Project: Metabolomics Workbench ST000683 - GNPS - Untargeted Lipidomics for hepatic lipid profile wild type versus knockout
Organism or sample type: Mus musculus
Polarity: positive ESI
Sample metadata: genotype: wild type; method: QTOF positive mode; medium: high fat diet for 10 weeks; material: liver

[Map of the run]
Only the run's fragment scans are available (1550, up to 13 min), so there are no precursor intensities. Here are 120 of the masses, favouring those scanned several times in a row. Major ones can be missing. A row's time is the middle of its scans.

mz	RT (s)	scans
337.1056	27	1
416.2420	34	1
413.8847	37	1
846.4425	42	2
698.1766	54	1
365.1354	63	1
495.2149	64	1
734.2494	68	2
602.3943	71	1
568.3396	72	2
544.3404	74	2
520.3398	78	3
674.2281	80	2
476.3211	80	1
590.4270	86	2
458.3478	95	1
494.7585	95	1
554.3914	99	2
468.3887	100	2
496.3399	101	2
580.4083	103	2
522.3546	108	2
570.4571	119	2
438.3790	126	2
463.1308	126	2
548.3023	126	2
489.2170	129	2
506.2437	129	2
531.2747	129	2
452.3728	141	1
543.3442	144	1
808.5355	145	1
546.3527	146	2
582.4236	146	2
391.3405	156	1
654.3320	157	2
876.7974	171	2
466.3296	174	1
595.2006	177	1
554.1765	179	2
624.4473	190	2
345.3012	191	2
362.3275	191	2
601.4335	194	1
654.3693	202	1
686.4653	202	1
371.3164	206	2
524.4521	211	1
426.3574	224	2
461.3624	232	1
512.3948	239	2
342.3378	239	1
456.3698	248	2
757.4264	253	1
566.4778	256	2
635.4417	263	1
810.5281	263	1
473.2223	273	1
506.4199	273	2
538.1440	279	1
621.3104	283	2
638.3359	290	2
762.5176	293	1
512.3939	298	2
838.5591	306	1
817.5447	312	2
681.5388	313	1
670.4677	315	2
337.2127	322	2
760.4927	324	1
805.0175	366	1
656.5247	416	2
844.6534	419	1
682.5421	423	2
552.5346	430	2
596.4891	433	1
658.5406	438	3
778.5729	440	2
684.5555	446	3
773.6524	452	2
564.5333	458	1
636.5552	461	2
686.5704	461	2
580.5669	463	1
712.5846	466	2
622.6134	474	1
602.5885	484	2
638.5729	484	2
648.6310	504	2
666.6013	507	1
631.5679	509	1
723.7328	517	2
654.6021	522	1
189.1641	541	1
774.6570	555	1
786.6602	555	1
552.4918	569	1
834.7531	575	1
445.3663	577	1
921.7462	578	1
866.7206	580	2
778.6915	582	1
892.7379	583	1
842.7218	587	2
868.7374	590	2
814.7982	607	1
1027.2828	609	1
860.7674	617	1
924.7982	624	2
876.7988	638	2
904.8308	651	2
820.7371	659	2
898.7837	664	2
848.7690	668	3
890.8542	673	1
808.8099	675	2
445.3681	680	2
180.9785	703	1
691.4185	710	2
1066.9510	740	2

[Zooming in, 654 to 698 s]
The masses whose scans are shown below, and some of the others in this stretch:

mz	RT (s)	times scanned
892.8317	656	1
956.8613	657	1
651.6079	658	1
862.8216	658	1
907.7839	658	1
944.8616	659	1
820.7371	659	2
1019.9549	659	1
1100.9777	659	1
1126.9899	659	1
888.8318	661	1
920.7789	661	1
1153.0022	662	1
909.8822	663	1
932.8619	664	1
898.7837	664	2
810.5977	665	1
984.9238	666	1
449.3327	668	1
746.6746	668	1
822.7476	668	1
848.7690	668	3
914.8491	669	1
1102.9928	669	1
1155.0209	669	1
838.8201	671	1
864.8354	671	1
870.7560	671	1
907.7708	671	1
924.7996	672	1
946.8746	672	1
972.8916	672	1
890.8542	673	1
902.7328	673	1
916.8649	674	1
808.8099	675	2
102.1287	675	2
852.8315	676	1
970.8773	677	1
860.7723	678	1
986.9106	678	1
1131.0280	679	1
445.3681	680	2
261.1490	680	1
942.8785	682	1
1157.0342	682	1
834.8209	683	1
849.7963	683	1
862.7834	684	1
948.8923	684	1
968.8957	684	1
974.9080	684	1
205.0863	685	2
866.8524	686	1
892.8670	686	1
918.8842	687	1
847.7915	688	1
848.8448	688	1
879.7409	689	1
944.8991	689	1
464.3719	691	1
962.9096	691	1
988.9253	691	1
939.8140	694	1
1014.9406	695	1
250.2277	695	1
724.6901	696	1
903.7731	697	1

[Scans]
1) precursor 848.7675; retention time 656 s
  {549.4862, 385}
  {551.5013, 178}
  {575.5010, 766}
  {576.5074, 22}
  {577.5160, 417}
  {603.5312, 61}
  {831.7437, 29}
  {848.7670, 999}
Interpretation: Level 3: TG 50:2 | C53H98O6 | [M+NH4]+. Sum composition; the individual chains are not resolved.
Annotated peaks: 848.7670 = C53H102NO6+ precursor | 603.5312 = C39H71O4+ | 577.5160 = C37H69O4+ | 575.5010 = C37H67O4+ | 551.5013 = C35H67O4+ | 549.4862 = C35H65O4+

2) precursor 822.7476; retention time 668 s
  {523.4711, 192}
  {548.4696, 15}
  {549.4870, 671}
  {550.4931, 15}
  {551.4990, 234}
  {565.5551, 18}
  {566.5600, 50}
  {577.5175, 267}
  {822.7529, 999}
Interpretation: C51H100NO6+; most likely C51H96O6 as [M+NH4]+. No structure assigned. Likely class: Glycerolipids.
Annotated peaks: 822.7529 = C51H100NO6+ precursor | 577.5175 = C37H69O4+ | 549.4870 = C35H65O4+ | 523.4711 = C33H63O4+

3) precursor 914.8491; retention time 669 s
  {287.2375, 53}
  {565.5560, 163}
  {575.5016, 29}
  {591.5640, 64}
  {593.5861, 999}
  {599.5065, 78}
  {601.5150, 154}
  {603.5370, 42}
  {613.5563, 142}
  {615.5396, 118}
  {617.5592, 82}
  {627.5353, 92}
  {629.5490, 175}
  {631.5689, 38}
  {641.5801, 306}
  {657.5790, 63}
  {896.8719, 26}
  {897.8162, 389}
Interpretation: C59H112NO5+; most likely C59H108O5 as [M+NH4]+. No structure assigned. Likely class: Glycerolipids.
Annotated peaks: 657.5790 = C43H77O4+ | 629.5490 = C41H73O4+ | 615.5396 = C40H71O4+ | 613.5563 = C41H73O3+ | 603.5370 = C39H71O4+ | 593.5861 = C39H77O3+ | 565.5560 = C37H73O3+ | 287.2375 = C20H31O+

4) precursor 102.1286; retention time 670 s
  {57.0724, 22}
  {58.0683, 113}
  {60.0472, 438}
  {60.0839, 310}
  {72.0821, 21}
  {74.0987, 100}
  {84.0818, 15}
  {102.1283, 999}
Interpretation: Ion formula probably C6H16N+.

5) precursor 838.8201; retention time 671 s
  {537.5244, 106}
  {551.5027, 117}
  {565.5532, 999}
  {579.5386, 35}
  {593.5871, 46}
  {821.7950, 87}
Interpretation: Ion formula probably C53H108NO5+.
Annotated peaks: 821.7950 = C53H105O5+ loss of NH3 | 593.5871 = C39H77O3+ | 565.5532 = C37H73O3+ | 537.5244 = C35H69O3+

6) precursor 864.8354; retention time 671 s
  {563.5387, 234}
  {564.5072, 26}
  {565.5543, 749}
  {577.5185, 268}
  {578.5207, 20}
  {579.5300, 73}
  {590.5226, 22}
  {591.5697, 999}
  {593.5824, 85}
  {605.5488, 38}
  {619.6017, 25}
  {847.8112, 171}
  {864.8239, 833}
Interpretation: Ion formula probably C55H110NO5+.
Annotated peaks: 847.8112 = C55H107O5+ loss of NH3 | 591.5697 = C39H75O3+ | 565.5543 = C37H73O3+ | 563.5387 = C37H71O3+

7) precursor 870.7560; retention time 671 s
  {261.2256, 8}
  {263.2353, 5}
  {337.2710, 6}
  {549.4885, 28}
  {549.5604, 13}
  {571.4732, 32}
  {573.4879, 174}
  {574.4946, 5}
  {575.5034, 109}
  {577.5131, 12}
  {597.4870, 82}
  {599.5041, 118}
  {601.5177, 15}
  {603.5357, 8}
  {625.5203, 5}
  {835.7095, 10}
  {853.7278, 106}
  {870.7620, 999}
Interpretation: [M+NH4]+ of TG 52:5, C55H96O6 (rule-based lipid annotation). Sum composition; the individual chains are not resolved.
Annotated peaks: 870.7620 = C55H100NO6+ precursor | 853.7278 = C55H97O6+ loss of NH3 | 603.5357 = C39H71O4+ | 601.5177 = C39H69O4+ | 599.5041 = C39H67O4+ | 597.4870 = C39H65O4+ | 575.5034 = C37H67O4+ | 573.4879 = C37H65O4+ | 571.4732 = C37H63O4+ | 549.5604 = C37H73O2+ | 549.4885 = C35H65O4+

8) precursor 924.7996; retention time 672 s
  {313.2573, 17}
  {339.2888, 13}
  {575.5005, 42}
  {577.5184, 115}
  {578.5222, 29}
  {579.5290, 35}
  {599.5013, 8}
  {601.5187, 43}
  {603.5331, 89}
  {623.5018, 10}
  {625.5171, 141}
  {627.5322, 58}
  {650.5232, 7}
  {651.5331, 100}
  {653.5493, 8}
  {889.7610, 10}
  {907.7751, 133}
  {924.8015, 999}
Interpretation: triacylglycerol; TG 56:6; C59H102O6; [M+NH4]+.
Annotated peaks: 924.8015 = C59H106NO6+ precursor | 907.7751 = C59H103O6+ loss of NH3 | 889.7610 = C59H101O5+ loss of H2O + NH3 | 653.5493 = C43H73O4+ | 651.5331 = C43H71O4+ | 627.5322 = C41H71O4+ | 625.5171 = C41H69O4+ | 623.5018 = C41H67O4+ | 603.5331 = C39H71O4+ | 601.5187 = C39H69O4+ | 599.5013 = C39H67O4+ | 577.5184 = C37H69O4+ | 575.5005 = C37H67O4+ | 339.2888 = C21H39O3+

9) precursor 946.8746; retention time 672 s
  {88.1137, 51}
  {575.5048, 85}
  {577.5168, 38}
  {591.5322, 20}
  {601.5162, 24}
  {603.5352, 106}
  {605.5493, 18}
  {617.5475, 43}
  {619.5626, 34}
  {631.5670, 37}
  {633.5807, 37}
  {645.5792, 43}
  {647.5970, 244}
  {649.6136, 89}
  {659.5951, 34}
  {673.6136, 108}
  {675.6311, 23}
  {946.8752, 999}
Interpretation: The ion is C60H116NO6+. Likely class: Glycerolipids.
Annotated peaks: 946.8752 = C60H116NO6+ precursor | 675.6311 = C44H83O4+ | 673.6136 = C44H81O4+ | 659.5951 = C43H79O4+ | 649.6136 = C42H81O4+ | 647.5970 = C42H79O4+ | 645.5792 = C42H77O4+ | 633.5807 = C41H77O4+ | 631.5670 = C41H75O4+ | 619.5626 = C40H75O4+ | 617.5475 = C40H73O4+ | 605.5493 = C39H73O4+ | 603.5352 = C39H71O4+ | 591.5322 = C38H71O4+ | 577.5168 = C37H69O4+ | 575.5048 = C37H67O4+

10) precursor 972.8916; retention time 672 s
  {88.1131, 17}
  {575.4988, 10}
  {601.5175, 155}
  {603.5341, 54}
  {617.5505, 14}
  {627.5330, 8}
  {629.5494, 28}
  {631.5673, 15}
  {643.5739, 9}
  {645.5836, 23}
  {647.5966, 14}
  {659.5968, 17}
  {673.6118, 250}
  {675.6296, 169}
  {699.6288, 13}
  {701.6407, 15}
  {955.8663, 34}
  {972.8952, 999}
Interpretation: triacylglycerol; TG 59:3; C62H114O6; [M+NH4]+.
Annotated peaks: 972.8952 = C62H118NO6+ precursor | 955.8663 = C62H115O6+ loss of NH3 | 701.6407 = C46H85O4+ | 699.6288 = C46H83O4+ | 675.6296 = C44H83O4+ | 673.6118 = C44H81O4+ | 659.5968 = C43H79O4+ | 647.5966 = C42H79O4+ | 645.5836 = C42H77O4+ | 631.5673 = C41H75O4+ | 629.5494 = C41H73O4+ | 617.5505 = C40H73O4+ | 603.5341 = C39H71O4+ | 601.5175 = C39H69O4+ | 88.1131 = C5H14N+

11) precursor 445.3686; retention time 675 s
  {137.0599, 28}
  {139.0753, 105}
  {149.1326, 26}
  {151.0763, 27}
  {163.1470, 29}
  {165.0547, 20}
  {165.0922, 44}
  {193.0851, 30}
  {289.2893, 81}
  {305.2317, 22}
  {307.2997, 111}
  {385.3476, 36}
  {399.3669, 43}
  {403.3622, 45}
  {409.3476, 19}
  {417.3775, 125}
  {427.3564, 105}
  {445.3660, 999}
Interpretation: The ion is C29H49O3+.
Annotated peaks: 445.3660 = C29H49O3+ precursor | 427.3564 = C29H47O2+ loss of H2O | 409.3476 = C29H45O+ loss of 2 H2O | 385.3476 = C27H45O+ loss of C2H4O2 | 307.2997 = C21H39O+ | 289.2893 = C21H37+ | 193.0851 = C11H13O3+ | 165.0922 = C10H13O2+ | 165.0547 = C9H9O3+ | 151.0763 = C9H11O2+ | 149.1326 = C11H17+ | 139.0753 = C8H11O2+ | 137.0599 = C8H9O2+

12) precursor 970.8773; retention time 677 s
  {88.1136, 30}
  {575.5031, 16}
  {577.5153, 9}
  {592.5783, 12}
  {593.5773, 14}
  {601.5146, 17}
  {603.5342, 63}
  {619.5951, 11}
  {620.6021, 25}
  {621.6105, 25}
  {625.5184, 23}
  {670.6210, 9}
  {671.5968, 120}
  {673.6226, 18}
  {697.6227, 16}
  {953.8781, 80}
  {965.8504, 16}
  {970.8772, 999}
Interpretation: The ion is C62H116NO6+. Likely class: Glycerolipids.
Annotated peaks: 970.8772 = C62H116NO6+ precursor | 953.8781 = C62H115NO5+• | 671.5968 = C44H79O4+ | 620.6021 = C40H78NO3+ | 603.5342 = C39H71O4+ | 575.5031 = C37H67O4+

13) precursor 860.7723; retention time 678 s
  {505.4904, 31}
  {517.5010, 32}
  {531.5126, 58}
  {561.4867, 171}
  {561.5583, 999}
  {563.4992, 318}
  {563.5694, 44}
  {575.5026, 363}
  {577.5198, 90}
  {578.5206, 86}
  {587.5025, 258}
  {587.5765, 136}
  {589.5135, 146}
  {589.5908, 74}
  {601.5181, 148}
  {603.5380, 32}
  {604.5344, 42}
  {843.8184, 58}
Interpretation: Lipid: TG 51:3 (C54H98O6, [M+NH4]+).
Annotated peaks: 604.5344 = C38H70NO4+ | 601.5181 = C39H69O4+ | 589.5908 = C40H77O2+ | 587.5765 = C40H75O2+ | 587.5025 = C38H67O4+ | 577.5198 = C37H69O4+ | 575.5026 = C37H67O4+ | 561.5583 = C38H73O2+ | 561.4867 = C36H65O4+ | 531.5126 = C36H67O2+

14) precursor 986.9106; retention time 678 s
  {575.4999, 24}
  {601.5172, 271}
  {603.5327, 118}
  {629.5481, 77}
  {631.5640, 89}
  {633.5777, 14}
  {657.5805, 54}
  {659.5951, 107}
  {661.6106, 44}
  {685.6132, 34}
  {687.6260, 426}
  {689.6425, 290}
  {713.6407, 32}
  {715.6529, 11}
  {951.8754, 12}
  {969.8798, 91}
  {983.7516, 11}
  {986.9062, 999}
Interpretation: Level 3: TG 60:3 | C63H116O6 | [M+NH4]+.
Annotated peaks: 986.9062 = C63H120NO6+ precursor | 969.8798 = C63H117O6+ loss of NH3 | 713.6407 = C47H85O4+ | 689.6425 = C45H85O4+ | 687.6260 = C45H83O4+ | 685.6132 = C45H81O4+ | 661.6106 = C43H81O4+ | 659.5951 = C43H79O4+ | 657.5805 = C43H77O4+ | 631.5640 = C41H75O4+ | 629.5481 = C41H73O4+ | 603.5327 = C39H71O4+ | 601.5172 = C39H69O4+

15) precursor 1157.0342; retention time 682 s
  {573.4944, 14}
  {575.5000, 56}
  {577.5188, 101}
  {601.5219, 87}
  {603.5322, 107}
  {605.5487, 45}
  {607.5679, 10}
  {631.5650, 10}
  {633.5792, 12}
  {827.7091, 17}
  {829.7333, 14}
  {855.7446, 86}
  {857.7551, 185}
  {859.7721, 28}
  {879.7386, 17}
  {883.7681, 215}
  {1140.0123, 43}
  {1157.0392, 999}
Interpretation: The ion is C73H138NO8+. Likely class: Glycerolipids.
Annotated peaks: 1157.0392 = C73H138NO8+ precursor | 1140.0123 = C73H135O8+ loss of NH3 | 883.7681 = C56H101NO6+• | 859.7721 = C55H103O6+ | 857.7551 = C55H101O6+ | 855.7446 = C55H99O6+ | 829.7333 = C53H97O6+ | 827.7091 = C53H95O6+

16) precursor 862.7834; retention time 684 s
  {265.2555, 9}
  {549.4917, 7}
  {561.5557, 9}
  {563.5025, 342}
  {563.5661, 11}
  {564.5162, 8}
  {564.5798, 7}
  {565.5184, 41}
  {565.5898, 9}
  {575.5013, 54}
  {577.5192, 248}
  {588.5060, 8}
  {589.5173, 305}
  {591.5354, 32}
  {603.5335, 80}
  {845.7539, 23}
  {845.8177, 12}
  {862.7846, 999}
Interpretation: Lipid: TG 51:2 (C54H100O6, [M+NH4]+).
Annotated peaks: 862.7846 = C54H104NO6+ precursor | 603.5335 = C39H71O4+ | 591.5354 = C38H71O4+ | 589.5173 = C38H69O4+ | 577.5192 = C37H69O4+ | 575.5013 = C37H67O4+ | 565.5184 = C36H69O4+ | 563.5025 = C36H67O4+

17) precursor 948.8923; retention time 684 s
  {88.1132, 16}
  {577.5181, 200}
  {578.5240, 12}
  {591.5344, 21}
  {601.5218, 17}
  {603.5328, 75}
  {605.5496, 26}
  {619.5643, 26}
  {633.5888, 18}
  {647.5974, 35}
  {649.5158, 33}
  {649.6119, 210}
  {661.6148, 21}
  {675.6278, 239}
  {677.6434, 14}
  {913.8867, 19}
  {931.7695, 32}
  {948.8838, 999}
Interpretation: Lipid: TG 57:1 (C60H114O6, [M+NH4]+).
Annotated peaks: 677.6434 = C44H85O4+ | 675.6278 = C44H83O4+ | 661.6148 = C43H81O4+ | 649.6119 = C42H81O4+ | 647.5974 = C42H79O4+ | 619.5643 = C40H75O4+ | 605.5496 = C39H73O4+ | 591.5344 = C38H71O4+ | 577.5181 = C37H69O4+ | 88.1132 = C5H14N+

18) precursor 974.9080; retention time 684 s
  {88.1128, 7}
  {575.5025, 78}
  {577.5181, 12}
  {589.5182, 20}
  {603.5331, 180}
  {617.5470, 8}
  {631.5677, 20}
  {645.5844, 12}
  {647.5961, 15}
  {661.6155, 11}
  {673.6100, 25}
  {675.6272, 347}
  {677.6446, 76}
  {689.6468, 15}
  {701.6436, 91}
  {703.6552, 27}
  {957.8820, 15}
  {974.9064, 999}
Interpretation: [M+NH4]+ of TG 59:2, C62H116O6 (rule-based lipid annotation). Sum composition; the individual chains are not resolved.
Annotated peaks: 974.9064 = C62H120NO6+ precursor | 957.8820 = C62H117O6+ loss of NH3 | 701.6436 = C46H85O4+ | 689.6468 = C45H85O4+ | 677.6446 = C44H85O4+ | 675.6272 = C44H83O4+ | 673.6100 = C44H81O4+ | 647.5961 = C42H79O4+ | 631.5677 = C41H75O4+ | 603.5331 = C39H71O4+ | 589.5182 = C38H69O4+ | 575.5025 = C37H67O4+

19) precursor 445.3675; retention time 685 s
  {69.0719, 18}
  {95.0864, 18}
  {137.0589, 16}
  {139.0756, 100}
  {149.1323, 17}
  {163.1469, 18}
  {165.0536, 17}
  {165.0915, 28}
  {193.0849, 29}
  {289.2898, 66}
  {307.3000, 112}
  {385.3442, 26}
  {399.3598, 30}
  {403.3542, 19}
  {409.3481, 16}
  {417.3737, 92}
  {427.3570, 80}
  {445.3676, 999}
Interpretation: The ion is C29H49O3+.
Annotated peaks: 445.3676 = C29H49O3+ precursor | 427.3570 = C29H47O2+ loss of H2O | 417.3737 = C28H49O2+ loss of CO | 409.3481 = C29H45O+ loss of 2 H2O | 307.3000 = C21H39O+ | 289.2898 = C21H37+ | 193.0849 = C11H13O3+ | 165.0915 = C10H13O2+ | 149.1323 = C11H17+ | 139.0756 = C8H11O2+ | 137.0589 = C8H9O2+ | 95.0864 = C7H11+

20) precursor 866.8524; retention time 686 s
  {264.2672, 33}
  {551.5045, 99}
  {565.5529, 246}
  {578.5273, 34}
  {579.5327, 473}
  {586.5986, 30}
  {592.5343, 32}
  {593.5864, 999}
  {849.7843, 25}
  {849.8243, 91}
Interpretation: Ion formula probably C55H112NO5+.
Annotated peaks: 849.8243 = C55H109O5+ loss of NH3 | 593.5864 = C39H77O3+ | 565.5529 = C37H73O3+

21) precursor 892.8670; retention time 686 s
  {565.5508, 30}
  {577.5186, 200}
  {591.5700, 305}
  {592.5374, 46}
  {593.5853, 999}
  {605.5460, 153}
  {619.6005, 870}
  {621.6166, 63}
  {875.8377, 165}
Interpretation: Ion formula probably C57H114NO5+.
Annotated peaks: 875.8377 = C57H111O5+ loss of NH3 | 621.6166 = C41H81O3+ | 619.6005 = C41H79O3+ | 593.5853 = C39H77O3+ | 591.5700 = C39H75O3+

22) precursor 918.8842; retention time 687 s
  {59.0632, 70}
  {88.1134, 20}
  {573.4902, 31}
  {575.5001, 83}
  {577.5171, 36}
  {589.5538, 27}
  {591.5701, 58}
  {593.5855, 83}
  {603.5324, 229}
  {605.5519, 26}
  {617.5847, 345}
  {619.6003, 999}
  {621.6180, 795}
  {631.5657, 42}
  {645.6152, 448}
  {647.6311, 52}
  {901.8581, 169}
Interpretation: Ion formula probably C59H116NO5+.
Annotated peaks: 901.8581 = C59H113O5+ loss of NH3 | 647.6311 = C43H83O3+ | 645.6152 = C43H81O3+ | 621.6180 = C41H81O3+ | 619.6003 = C41H79O3+ | 617.5847 = C41H77O3+ | 593.5855 = C39H77O3+ | 591.5701 = C39H75O3+

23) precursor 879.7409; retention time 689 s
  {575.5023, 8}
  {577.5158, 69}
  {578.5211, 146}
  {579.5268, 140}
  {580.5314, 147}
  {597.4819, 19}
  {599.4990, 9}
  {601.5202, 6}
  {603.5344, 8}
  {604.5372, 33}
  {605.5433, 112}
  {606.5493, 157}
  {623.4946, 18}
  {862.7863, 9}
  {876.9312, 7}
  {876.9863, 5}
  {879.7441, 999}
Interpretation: Ion formula probably C55H100NaO6+. This spectrum alone may not be enough to confirm it.

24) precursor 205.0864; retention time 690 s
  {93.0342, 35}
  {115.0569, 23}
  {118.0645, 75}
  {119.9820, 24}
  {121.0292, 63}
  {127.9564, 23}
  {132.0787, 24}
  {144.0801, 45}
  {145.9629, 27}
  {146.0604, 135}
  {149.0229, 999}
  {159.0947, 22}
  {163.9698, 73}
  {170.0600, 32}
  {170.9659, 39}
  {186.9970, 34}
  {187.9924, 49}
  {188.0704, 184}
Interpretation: Tentatively Monobutyl phthalate, CCCCOC(=O)c1ccccc1C(=O)O or a related isomer (C12H14O4, [M+H-H2O]+). Likely class: Benzene and substituted derivatives.
Annotated peaks: 149.0229 = C8H5O3+ loss of C4H8 | 121.0292 = C7H5O2+ loss of C5H8O
Chance of each structure for C12H14O4 [M+H-H2O]+: 0.39 Monobutyl phthalate, CCCCOC(=O)c1ccccc1C(=O)O | 0.61 other

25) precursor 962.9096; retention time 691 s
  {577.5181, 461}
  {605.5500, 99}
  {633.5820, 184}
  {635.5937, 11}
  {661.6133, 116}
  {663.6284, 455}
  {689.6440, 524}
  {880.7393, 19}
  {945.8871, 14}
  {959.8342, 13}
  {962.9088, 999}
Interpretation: Level 3: TG 58:1 | C61H116O6 | [M+NH4]+.
Annotated peaks: 962.9088 = C61H120NO6+ precursor | 689.6440 = C45H85O4+ | 663.6284 = C43H83O4+ | 661.6133 = C43H81O4+ | 633.5820 = C41H77O4+ | 605.5500 = C39H73O4+ | 577.5181 = C37H69O4+

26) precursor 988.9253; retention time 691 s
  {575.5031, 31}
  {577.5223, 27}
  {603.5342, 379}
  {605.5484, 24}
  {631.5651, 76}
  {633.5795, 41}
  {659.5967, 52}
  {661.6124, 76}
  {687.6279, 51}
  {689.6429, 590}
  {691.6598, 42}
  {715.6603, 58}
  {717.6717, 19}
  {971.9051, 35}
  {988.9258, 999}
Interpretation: triacylglycerol; TG 60:2; C63H118O6; [M+NH4]+.
Annotated peaks: 988.9258 = C63H122NO6+ precursor | 971.9051 = C63H119O6+ loss of NH3 | 715.6603 = C47H87O4+ | 691.6598 = C45H87O4+ | 689.6429 = C45H85O4+ | 687.6279 = C45H83O4+ | 661.6124 = C43H81O4+ | 659.5967 = C43H79O4+ | 633.5795 = C41H77O4+ | 631.5651 = C41H75O4+ | 605.5484 = C39H73O4+ | 603.5342 = C39H71O4+ | 577.5223 = C37H69O4+ | 575.5031 = C37H67O4+

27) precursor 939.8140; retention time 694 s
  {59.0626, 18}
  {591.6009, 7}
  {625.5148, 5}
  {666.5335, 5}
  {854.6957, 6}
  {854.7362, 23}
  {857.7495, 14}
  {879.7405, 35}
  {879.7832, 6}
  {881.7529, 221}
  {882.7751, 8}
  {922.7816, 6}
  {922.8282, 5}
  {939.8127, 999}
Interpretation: Ion formula probably C59H107N2O6+. This ion alone may not settle the call.
Annotated peaks: 939.8127 = C59H107N2O6+ precursor | 881.7529 = C56H99NO6+• | 879.7405 = C57H99O6+ loss of C2H8N2 | 857.7495 = C57H97N2O3+ | 854.7362 = C58H96NO3+

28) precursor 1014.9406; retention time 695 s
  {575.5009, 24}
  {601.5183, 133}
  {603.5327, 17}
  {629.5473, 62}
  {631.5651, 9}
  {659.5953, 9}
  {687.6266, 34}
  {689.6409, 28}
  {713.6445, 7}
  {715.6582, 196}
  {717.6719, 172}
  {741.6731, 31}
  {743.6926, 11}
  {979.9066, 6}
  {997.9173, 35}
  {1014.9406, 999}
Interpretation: triacylglycerol; TG 62:3; C65H120O6; [M+NH4]+.
Annotated peaks: 1014.9406 = C65H124NO6+ precursor | 997.9173 = C65H121O6+ loss of NH3 | 743.6926 = C49H91O4+ | 741.6731 = C49H89O4+ | 717.6719 = C47H89O4+ | 715.6582 = C47H87O4+ | 689.6409 = C45H85O4+ | 687.6266 = C45H83O4+ | 659.5953 = C43H79O4+ | 631.5651 = C41H75O4+ | 629.5473 = C41H73O4+ | 603.5327 = C39H71O4+ | 601.5183 = C39H69O4+ | 575.5009 = C37H67O4+

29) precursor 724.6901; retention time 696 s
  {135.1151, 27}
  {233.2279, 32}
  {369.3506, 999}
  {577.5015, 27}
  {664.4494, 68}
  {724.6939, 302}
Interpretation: A weak lead: CE 22:1, C49H86O2, [M+NH4]+.
Annotated peaks: 724.6939 = C49H90NO2+ precursor | 369.3506 = C27H45+

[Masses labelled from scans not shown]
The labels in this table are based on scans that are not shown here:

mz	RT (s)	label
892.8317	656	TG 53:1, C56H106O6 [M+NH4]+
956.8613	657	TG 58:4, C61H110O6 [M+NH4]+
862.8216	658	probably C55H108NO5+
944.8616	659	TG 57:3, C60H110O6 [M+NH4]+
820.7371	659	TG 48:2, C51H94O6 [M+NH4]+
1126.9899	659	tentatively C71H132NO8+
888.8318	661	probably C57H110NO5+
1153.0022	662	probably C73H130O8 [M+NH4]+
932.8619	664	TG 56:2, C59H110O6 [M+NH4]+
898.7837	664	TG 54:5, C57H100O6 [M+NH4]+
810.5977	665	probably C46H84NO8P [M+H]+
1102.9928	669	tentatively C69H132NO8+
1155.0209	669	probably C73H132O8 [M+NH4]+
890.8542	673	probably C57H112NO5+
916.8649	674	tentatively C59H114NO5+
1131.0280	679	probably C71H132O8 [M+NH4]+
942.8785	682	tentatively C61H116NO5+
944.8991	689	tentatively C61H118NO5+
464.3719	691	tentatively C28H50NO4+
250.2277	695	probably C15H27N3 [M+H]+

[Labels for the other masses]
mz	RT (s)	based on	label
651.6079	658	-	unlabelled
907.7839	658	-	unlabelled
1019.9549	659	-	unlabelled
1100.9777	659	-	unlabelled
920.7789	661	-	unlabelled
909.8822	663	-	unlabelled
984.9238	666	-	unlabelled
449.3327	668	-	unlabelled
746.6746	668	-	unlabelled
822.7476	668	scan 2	probably C51H96O6 [M+NH4]+
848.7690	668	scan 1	TG 50:2, C53H98O6 [M+NH4]+
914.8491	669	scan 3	probably C59H108O5 [M+NH4]+
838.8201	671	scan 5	tentatively C53H108NO5+
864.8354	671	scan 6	tentatively C55H110NO5+
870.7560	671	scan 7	TG 52:5, C55H96O6 [M+NH4]+
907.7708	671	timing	probably [M+H]+ of the molecule that gives 924.7996 (TG 56:6)
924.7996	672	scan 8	TG 56:6, C59H102O6 [M+NH4]+
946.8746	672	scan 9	C60H116NO6+
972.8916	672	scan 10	TG 59:3, C62H114O6 [M+NH4]+
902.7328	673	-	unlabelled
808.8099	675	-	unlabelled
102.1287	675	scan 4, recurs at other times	tentatively C6H16N+ (perhaps background, or a peak's tail)
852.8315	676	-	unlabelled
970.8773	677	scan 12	C62H116NO6+
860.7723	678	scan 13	TG 51:3, C54H98O6 [M+NH4]+
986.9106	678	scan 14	TG 60:3, C63H116O6 [M+NH4]+
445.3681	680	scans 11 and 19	C29H49O3+
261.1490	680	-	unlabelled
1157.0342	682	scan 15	C73H138NO8+
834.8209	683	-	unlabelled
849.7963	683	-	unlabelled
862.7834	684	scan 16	TG 51:2, C54H100O6 [M+NH4]+
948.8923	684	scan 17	TG 57:1, C60H114O6 [M+NH4]+
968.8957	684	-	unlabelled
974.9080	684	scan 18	TG 59:2, C62H116O6 [M+NH4]+
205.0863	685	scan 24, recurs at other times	tentatively Monobutyl phthalate or an isomer, C12H14O4 [M+H-H2O]+, usually a lab contaminant (perhaps background, or a peak's tail)
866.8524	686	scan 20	tentatively C55H112NO5+
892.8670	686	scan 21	tentatively C57H114NO5+
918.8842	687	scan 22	tentatively C59H116NO5+
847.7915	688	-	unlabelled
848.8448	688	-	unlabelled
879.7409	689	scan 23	tentatively C55H100NaO6+
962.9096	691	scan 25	TG 58:1, C61H116O6 [M+NH4]+
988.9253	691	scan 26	TG 60:2, C63H118O6 [M+NH4]+
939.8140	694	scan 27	tentatively C59H107N2O6+
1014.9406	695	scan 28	TG 62:3, C65H120O6 [M+NH4]+
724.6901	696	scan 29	tentatively CE 22:1, C49H86O2 [M+NH4]+
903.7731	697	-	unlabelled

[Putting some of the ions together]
- At 672 s, 2 masses probably come from one molecule, TG 56:6 (C59H102O6): 924.7996 [M+NH4]+ and 907.7708 [M+H]+.